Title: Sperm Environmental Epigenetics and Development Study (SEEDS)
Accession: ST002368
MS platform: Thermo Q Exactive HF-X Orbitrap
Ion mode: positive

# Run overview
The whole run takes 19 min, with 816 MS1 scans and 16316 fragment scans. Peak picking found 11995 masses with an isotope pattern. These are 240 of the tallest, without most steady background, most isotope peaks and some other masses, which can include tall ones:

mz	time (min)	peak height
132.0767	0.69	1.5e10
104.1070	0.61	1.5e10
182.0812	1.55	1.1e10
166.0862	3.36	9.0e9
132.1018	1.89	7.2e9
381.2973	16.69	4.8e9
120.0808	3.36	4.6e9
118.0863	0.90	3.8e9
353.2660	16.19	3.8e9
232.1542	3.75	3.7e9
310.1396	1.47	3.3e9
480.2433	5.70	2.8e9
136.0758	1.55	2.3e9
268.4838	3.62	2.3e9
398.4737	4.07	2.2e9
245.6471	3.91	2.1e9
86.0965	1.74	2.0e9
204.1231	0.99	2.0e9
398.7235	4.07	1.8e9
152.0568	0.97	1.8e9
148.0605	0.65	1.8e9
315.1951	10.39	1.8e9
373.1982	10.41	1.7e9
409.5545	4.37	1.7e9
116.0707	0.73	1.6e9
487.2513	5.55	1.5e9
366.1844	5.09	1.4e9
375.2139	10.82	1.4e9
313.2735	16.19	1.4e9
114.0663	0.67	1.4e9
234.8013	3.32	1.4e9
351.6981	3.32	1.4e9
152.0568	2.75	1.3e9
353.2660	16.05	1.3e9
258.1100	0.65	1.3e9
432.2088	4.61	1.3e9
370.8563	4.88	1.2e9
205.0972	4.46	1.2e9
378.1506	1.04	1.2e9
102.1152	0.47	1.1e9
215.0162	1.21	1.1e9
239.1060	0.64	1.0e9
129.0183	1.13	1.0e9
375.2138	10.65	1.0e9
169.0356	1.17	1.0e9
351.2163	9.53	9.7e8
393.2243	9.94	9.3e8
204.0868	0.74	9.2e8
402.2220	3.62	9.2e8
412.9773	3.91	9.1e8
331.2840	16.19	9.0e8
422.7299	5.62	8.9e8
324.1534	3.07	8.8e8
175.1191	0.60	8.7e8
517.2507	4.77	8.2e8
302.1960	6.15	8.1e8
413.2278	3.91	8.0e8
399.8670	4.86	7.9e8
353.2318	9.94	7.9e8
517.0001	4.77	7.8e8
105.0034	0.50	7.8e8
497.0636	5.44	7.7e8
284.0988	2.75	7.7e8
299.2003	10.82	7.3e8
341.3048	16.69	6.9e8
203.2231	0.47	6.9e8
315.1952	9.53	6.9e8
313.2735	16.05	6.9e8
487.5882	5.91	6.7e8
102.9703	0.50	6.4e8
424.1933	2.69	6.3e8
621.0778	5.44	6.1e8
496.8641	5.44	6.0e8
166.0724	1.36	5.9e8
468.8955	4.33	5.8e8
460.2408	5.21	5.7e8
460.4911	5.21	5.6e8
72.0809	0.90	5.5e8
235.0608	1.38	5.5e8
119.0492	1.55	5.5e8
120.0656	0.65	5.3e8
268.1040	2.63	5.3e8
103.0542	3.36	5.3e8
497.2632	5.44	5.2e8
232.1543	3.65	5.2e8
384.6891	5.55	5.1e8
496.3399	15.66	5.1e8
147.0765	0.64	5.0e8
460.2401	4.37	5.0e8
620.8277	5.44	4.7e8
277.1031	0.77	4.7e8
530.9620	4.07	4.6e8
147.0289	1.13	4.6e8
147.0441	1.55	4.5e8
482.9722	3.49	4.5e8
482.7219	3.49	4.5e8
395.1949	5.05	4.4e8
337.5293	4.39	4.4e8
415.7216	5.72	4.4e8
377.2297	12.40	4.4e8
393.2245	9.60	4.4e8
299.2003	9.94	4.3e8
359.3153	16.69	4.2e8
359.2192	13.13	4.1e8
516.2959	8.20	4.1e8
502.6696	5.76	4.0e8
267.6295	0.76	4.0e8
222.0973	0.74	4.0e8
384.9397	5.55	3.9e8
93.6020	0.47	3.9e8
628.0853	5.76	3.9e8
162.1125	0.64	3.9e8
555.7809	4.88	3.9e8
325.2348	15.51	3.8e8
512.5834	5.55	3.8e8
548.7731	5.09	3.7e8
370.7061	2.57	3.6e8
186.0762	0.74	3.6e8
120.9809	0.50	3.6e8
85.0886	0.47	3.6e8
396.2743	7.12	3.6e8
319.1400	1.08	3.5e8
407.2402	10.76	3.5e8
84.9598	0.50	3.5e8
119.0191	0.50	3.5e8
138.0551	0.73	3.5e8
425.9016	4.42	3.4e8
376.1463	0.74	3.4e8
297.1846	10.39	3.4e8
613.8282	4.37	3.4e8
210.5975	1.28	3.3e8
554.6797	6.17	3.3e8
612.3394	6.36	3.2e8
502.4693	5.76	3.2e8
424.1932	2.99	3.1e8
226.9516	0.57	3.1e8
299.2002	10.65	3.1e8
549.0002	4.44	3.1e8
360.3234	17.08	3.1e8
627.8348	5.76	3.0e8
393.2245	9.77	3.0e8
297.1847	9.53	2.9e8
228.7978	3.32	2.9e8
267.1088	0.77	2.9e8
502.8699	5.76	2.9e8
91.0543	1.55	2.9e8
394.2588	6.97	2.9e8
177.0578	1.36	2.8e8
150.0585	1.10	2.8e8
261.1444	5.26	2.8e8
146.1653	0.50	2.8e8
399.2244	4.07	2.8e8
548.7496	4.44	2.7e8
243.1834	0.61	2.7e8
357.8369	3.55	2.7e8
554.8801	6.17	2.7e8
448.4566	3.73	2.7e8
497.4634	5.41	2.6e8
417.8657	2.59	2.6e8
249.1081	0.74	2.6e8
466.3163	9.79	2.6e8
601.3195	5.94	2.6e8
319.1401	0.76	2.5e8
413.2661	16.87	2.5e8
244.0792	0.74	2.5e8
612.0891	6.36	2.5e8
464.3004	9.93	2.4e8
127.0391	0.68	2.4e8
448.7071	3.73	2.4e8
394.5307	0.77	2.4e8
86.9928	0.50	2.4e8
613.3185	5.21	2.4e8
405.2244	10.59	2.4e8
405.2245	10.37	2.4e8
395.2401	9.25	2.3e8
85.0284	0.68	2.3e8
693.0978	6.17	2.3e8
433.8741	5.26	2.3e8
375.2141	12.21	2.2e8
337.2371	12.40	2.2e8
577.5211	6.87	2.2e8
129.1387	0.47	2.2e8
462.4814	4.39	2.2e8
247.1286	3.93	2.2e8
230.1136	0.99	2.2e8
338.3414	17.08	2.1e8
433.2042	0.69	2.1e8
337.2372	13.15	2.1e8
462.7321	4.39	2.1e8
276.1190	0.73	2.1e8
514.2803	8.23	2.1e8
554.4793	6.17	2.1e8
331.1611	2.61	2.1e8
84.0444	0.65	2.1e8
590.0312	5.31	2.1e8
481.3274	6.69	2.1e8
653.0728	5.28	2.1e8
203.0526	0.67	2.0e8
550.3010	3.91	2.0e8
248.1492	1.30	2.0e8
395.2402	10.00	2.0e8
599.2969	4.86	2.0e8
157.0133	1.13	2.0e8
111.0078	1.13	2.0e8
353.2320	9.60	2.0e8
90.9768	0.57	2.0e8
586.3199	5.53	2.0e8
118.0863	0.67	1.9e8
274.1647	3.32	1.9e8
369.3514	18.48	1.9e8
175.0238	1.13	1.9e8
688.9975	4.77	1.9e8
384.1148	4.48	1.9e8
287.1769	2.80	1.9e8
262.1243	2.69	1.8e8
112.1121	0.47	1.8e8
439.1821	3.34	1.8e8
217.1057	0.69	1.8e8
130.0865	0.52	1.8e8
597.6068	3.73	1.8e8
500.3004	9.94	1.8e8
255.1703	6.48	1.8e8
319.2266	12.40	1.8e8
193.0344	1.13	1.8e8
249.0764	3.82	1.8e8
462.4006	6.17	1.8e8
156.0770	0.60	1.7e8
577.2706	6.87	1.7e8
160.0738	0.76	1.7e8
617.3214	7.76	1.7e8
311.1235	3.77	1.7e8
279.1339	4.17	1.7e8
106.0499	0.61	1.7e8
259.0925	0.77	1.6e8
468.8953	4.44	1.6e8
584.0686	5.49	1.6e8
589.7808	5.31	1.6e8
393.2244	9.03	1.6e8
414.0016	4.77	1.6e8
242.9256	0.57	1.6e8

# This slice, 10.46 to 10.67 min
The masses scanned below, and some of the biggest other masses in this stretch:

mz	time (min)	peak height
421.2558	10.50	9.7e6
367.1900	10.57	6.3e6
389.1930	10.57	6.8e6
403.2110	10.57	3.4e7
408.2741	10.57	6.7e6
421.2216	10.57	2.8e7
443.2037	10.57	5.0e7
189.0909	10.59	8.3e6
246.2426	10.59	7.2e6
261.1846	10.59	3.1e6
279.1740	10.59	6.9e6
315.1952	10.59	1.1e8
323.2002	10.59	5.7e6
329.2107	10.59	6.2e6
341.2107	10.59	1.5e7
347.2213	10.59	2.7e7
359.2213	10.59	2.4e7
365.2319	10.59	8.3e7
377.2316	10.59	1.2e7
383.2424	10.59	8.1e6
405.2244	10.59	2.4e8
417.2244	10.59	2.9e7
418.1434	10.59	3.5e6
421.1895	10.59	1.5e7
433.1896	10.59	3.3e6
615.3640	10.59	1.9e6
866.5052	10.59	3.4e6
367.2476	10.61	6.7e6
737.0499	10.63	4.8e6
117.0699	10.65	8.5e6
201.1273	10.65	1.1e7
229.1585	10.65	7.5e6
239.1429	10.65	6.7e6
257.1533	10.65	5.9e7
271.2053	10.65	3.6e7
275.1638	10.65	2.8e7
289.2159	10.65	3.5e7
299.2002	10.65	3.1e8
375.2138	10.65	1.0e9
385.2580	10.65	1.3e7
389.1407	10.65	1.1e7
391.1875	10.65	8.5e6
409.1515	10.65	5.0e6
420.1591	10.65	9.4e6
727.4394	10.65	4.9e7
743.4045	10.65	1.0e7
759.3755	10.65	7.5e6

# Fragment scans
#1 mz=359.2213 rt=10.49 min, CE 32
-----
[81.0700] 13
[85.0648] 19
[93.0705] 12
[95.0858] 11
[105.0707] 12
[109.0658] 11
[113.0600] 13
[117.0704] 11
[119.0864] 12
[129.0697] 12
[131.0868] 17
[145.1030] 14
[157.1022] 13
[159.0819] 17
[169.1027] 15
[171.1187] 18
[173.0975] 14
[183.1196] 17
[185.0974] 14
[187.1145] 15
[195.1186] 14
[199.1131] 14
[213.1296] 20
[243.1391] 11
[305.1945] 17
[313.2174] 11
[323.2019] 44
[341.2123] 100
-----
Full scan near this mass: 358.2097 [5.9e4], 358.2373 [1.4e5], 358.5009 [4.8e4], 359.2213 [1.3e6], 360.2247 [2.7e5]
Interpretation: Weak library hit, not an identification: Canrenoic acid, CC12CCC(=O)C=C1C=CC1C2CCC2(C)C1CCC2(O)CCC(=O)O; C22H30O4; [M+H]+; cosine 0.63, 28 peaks. Low-mass fragments fit 129.0697 C10H9+, 113.0600 C6H9O2+, 93.0705 C7H9+, 85.0648 C5H9O+, 81.0700 C6H9+.

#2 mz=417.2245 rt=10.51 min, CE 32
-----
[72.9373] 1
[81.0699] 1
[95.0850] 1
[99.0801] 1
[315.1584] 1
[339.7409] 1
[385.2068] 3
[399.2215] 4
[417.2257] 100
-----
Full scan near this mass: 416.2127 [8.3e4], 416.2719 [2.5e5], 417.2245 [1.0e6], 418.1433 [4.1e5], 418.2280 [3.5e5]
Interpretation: Peaks explained: 99.0801 C6H11O+, 95.0850 C7H11+, 81.0699 C6H9+. Best ion formula, uncertain: C22H34NaO6+.

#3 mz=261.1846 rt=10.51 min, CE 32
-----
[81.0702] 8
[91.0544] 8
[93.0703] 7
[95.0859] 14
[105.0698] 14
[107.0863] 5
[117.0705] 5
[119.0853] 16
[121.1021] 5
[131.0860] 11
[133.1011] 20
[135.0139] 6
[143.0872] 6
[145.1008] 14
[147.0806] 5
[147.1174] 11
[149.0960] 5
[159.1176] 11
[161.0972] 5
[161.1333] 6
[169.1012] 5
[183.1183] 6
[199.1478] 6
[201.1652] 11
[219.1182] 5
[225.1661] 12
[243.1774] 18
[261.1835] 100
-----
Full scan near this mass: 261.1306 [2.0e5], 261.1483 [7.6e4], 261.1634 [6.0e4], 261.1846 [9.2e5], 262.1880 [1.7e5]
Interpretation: Low-mass fragments fit 145.1008 C11H13+, 133.1011 C10H13+, 119.0853 C9H11+, 105.0698 C8H9+, 95.0859 C7H11+.

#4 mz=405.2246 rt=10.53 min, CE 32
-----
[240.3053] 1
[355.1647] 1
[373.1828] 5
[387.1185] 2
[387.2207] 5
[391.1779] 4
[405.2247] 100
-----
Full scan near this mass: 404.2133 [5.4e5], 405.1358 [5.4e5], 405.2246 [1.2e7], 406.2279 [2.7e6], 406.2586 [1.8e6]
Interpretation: Best ion formula, uncertain: C21H34NaO6+. This scan alone may not settle the call.

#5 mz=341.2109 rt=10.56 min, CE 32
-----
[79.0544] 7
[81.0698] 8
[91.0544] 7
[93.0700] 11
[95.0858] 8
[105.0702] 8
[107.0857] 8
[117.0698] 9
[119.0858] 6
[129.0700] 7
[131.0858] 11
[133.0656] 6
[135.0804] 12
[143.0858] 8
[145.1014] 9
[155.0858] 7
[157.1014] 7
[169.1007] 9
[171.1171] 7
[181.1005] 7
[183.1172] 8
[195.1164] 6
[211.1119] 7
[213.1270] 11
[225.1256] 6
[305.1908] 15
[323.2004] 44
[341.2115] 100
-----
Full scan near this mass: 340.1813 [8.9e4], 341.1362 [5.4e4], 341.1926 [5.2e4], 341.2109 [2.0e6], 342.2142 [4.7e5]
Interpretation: Fragment formulas: 323.2004 C22H27O2+, 305.1908 C22H25O+. Composition C22H29O3+; not identified further. Confidence 1.00.

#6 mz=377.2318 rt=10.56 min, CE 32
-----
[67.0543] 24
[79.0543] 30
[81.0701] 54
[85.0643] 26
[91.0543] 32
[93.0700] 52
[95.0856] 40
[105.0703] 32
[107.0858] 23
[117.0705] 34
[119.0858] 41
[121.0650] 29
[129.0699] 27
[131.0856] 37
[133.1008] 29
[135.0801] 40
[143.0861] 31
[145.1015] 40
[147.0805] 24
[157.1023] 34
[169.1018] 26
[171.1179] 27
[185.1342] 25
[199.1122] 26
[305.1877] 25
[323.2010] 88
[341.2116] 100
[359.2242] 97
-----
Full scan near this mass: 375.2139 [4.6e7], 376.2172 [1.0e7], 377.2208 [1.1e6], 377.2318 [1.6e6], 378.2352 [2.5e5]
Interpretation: Mass differences fit 2 H2O to 341.2116, 3 H2O to 323.2010. Low-mass fragments fit 145.1015 C11H13+, 119.0858 C9H11+, 95.0856 C7H11+, 93.0700 C7H9+, 81.0701 C6H9+.

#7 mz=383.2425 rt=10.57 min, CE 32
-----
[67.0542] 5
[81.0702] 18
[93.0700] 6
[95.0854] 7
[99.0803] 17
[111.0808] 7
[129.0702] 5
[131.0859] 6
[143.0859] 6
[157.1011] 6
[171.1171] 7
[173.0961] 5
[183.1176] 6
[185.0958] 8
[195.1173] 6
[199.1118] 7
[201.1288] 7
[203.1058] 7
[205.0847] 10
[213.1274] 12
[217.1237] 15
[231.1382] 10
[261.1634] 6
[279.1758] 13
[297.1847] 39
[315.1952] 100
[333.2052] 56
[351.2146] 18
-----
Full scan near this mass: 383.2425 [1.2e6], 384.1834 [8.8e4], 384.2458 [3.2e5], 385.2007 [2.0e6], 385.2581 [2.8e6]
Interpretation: Assigned ions: 333.2052 C20H29O4+, 315.1952 C20H27O3+, 297.1847 C20H25O2+, 185.0958 C13H13O+, 99.0803 C6H11O+, 81.0702 C6H9+. Likely formula C21H34O6 ([M+H]+, ion C21H35O6+). Confidence 0.79.

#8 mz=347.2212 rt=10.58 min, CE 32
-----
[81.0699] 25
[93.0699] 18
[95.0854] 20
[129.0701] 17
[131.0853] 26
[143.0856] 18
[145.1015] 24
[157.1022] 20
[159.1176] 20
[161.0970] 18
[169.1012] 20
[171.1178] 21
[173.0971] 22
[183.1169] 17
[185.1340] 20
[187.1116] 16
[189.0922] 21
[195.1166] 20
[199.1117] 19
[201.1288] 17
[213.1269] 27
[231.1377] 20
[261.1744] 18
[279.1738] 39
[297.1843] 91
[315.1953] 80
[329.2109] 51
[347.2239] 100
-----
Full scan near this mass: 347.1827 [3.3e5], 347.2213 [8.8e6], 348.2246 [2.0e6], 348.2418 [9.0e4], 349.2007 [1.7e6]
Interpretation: Assigned ions: 329.2109 C21H29O3+, 315.1953 C20H27O3+, 297.1843 C20H25O2+, 279.1738 C20H23O+, 213.1269 C15H17O+, 131.0853 C10H11+. Composition C21H31O4+; not identified further. Confidence 1.00.

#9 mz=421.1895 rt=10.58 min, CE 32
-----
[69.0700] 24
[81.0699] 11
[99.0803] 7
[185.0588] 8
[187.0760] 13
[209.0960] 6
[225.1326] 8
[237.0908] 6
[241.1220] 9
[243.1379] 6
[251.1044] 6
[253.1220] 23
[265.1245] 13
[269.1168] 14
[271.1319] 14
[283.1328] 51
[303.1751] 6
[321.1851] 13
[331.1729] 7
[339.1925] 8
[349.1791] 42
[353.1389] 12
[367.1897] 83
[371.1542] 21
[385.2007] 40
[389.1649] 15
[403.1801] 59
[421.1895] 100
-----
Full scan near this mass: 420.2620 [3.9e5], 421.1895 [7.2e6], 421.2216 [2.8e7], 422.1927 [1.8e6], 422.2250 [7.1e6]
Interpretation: Mass differences fit H2O to 403.1801. Low-mass fragments fit 99.0803 C6H11O+, 81.0699 C6H9+, 69.0700 C5H9+. The spectrum may be mixed.

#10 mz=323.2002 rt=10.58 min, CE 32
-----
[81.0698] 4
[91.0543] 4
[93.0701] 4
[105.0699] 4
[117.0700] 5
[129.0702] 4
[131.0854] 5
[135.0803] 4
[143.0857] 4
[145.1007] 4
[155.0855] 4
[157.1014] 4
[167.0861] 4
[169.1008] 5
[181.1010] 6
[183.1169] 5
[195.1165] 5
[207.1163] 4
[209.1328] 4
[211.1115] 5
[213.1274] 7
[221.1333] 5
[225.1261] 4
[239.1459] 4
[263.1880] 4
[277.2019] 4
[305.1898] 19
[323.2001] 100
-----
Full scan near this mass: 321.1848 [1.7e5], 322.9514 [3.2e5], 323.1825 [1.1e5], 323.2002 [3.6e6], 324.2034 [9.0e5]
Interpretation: Elutes with scan 5, whose fragments include this mass, so it may be a piece formed before the scan. From this scan alone: Fragments: 305.1898 C22H25O+, 213.1274 C15H17O+. Composition C22H27O2+; not identified further. Confidence 0.97.

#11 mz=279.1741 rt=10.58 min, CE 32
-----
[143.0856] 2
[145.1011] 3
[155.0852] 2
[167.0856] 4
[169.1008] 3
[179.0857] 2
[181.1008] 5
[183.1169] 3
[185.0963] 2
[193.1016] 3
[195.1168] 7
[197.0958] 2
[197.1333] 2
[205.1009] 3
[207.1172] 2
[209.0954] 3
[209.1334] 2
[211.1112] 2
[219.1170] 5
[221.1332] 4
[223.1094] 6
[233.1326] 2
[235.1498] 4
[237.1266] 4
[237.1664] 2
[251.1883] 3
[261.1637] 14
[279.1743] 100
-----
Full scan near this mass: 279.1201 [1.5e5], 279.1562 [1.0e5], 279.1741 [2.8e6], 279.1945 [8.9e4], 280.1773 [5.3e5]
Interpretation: Appears at about the same time as scan 8, which has this ion among its fragments, so it may be a piece formed before the scan. Without that clue: Assigned ions: 261.1637 C20H21+, 219.1170 C17H15+, 195.1168 C15H15+, 181.1008 C14H13+. A weak lead: FA 20:8, C20H24O2, [M+H-H2O]+. Confidence 0.54.

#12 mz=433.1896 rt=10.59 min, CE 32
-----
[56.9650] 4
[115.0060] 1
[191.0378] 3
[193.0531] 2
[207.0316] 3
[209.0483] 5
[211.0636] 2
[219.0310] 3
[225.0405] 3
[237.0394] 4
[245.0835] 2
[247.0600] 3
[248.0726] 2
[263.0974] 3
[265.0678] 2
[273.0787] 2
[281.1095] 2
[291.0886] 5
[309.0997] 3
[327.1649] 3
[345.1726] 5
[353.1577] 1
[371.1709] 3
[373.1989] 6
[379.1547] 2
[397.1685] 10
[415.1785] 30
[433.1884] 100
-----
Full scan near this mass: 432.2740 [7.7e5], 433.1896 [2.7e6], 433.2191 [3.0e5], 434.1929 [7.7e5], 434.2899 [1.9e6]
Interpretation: Mass differences fit H2O to 415.1785, 2 H2O to 397.1685.

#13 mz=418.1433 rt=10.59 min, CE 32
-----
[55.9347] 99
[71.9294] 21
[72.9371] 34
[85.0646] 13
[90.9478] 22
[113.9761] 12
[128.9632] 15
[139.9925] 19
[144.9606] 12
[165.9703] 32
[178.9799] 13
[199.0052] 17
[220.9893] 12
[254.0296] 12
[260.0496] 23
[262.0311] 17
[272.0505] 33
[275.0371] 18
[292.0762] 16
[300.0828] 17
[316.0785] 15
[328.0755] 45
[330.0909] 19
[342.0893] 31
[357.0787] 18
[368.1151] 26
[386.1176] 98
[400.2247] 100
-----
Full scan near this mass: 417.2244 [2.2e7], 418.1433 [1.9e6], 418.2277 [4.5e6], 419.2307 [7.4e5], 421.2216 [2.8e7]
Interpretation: Probably not a sample metabolite as such: iron adduct ion, FeC18H33NO4Cl+. This scan alone may not settle the call. Confidence 0.76. The spectrum may be mixed.

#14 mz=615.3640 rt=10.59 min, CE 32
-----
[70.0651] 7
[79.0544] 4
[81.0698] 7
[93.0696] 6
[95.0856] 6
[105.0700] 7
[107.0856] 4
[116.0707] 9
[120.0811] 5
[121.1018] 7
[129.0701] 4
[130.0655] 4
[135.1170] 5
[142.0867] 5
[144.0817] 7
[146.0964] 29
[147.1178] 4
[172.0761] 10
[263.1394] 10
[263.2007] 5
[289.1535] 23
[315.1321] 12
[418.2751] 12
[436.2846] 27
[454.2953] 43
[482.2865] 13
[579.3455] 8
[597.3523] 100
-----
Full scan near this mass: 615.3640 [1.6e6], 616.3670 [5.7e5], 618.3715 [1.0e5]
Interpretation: Assigned ions: 597.3523 C34H49N2O7+, 454.2953 C28H40NO4+, 146.0964 C10H12N+. Best ion formula, uncertain: C34H51N2O8+. Confidence 0.83.

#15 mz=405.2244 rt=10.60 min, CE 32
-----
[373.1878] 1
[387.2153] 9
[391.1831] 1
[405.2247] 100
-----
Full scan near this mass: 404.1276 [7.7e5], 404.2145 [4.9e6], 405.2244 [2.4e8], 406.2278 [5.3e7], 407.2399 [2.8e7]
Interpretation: Appears at about the same time as scan 7, and the two masses fit one molecule, C21H34O6, as [M+H]+ there and [M+Na]+ here. That would make the ion C21H34NaO6+.
Possible structures for C21H34O6 [M+Na]+ (probability):
13% Stemphyloxin I, CCC(CO)C1C(C)(O)C(=O)C2CC(C)(O)CC(C)C2C1(C)C(=O)C=CO
4% Bicycloalternarene B, CC(=CCCC(C)(O)C1CC2=C(CCC(O)C2=O)O1)CCC(O)C(C)(C)O
83% not listed

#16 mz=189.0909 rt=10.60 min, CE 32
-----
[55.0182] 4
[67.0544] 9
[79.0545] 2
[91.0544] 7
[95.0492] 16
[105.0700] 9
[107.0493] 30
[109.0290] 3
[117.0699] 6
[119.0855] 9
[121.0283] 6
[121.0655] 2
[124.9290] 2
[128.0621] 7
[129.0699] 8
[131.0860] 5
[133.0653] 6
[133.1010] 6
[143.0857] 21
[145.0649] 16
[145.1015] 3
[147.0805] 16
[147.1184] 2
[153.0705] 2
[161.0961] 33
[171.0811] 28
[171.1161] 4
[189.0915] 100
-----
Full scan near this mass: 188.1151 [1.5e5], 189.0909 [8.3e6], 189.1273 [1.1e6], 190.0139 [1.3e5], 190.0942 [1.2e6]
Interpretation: Fragment formulas: 161.0961 C11H13O+, 107.0493 C7H7O+. Composition C12H13O2+; not identified further. Confidence 1.00.

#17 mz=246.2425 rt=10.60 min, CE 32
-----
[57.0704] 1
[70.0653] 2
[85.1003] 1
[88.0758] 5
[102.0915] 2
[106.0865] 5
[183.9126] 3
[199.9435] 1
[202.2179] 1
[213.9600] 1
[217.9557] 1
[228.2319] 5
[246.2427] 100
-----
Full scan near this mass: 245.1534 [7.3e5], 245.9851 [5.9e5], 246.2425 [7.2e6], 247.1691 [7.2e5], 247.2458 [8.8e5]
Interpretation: Peaks explained: 228.2319 C14H30NO+, 85.1003 C6H13+, 57.0704 C4H9+. Composition C14H32NO2+; not identified further. Confidence 1.00.

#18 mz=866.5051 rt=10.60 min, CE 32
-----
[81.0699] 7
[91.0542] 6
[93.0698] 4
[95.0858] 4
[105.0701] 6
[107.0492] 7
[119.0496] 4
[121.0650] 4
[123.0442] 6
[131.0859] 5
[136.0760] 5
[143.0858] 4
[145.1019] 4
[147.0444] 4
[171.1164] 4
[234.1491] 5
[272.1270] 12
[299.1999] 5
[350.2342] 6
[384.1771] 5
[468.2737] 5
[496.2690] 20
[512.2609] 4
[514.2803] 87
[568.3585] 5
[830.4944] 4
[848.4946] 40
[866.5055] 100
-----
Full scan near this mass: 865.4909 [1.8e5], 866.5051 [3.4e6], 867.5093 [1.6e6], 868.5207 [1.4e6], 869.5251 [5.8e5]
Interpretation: Mass differences fit H2O to 848.4946. Low-mass fragments fit 123.0442 C7H7O2+, 107.0492 C7H7O+, 105.0701 C8H9+, 91.0542 C7H7+, 81.0699 C6H9+.

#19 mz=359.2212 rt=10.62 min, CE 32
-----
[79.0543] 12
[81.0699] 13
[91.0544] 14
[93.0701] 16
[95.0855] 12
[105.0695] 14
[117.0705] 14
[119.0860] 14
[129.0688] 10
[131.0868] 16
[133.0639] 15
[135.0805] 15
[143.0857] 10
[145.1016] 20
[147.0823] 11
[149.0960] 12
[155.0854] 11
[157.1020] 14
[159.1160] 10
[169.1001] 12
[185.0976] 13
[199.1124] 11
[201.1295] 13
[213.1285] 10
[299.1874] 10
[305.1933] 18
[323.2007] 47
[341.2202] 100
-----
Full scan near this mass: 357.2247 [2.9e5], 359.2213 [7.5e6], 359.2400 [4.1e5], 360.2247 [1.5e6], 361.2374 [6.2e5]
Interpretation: Assigned product ions: 323.2007 C22H27O2+, 145.1016 C11H13+. Composition C22H31O4+; not identified further. Confidence 1.00.

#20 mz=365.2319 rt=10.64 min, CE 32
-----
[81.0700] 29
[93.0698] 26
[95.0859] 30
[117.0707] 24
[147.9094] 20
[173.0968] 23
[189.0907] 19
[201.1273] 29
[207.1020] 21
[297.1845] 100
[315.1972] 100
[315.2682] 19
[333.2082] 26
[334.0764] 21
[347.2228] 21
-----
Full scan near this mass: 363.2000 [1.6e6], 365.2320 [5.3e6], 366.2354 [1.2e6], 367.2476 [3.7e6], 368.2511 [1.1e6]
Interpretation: Assigned ions: 297.1845 C20H25O2+, 95.0859 C7H11+. Composition C21H33O5+; not identified further. Confidence 0.99.

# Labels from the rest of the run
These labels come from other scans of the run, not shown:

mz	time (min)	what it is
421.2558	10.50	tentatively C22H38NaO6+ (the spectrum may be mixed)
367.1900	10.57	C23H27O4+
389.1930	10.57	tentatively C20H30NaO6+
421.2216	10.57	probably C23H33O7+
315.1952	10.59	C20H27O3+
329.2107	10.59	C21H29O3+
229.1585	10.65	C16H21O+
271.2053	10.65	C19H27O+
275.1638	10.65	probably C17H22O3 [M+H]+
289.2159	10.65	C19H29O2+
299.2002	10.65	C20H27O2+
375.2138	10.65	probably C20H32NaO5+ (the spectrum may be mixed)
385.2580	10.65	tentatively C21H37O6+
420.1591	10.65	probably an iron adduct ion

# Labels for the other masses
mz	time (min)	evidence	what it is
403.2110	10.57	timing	probably [M+H-H2O]+ of the molecule that gives 421.2216 (C23H32O7)
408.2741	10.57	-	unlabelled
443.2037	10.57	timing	probably [M+Na]+ of the molecule that gives 421.2216 (C23H32O7)
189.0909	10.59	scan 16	C12H13O2+
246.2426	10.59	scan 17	C14H32NO2+
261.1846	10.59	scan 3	unlabelled
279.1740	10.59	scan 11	tentatively FA 20:8, C20H24O2 [M+H-H2O]+
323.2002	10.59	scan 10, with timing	probably [M+H-2H2O]+ of the molecule that gives 359.2213 (C22H30O4)
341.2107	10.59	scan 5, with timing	probably [M+H-H2O]+ of the molecule that gives 359.2213 (C22H30O4)
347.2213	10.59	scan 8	C21H31O4+
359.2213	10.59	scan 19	C22H31O4+, which with 341.2107 and 323.2002 fits [M+H]+ of C22H30O4
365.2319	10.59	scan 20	C21H33O5+
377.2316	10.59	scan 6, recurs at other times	unlabelled (perhaps background, or a peak's tail)
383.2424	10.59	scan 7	probably C21H34O6 [M+H]+
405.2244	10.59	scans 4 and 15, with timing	probably [M+Na]+ of the molecule that gives 383.2424 (C21H34O6)
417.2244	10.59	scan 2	tentatively C22H34NaO6+
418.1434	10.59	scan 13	probably an iron adduct ion
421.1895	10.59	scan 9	unlabelled
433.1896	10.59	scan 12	unlabelled
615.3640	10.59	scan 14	tentatively C34H51N2O8+
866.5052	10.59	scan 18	unlabelled
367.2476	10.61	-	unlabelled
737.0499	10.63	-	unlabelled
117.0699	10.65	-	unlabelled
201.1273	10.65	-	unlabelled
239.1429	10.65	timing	probably [M+H-2H2O]+ of the molecule that gives 275.1638 (C17H22O3)
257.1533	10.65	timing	probably [M+H-H2O]+ of the molecule that gives 275.1638 (C17H22O3)
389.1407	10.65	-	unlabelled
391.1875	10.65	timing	probably [M+K]+ of the molecule that gives 375.2138 (C20H32O5)
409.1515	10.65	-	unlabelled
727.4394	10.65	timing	probably [2M+Na]+ of the molecule that gives 375.2138 (C20H32O5)
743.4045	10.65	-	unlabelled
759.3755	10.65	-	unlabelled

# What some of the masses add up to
- At 10.57 min, 3 masses probably come from one molecule, C23H32O7: 421.2216 [M+H]+, 443.2037 [M+Na]+ and 403.2110 [M+H-H2O]+.
- At 10.59 min, 2 masses probably come from one molecule, C21H34O6: 383.2424 [M+H]+ and 405.2244 [M+Na]+.
- At 10.59 min, 3 masses probably come from one molecule, C22H30O4: 359.2213 [M+H]+, 341.2107 [M+H-H2O]+ and 323.2002 [M+H-2H2O]+.
- At 10.65 min, 3 masses probably come from one molecule, C17H22O3: 275.1638 [M+H]+, 257.1533 [M+H-H2O]+ and 239.1429 [M+H-2H2O]+.
- At 10.65 min, 3 masses probably come from one molecule, C20H32O5: 375.2138 [M+Na]+, 391.1875 [M+K]+ and 727.4394 [2M+Na]+.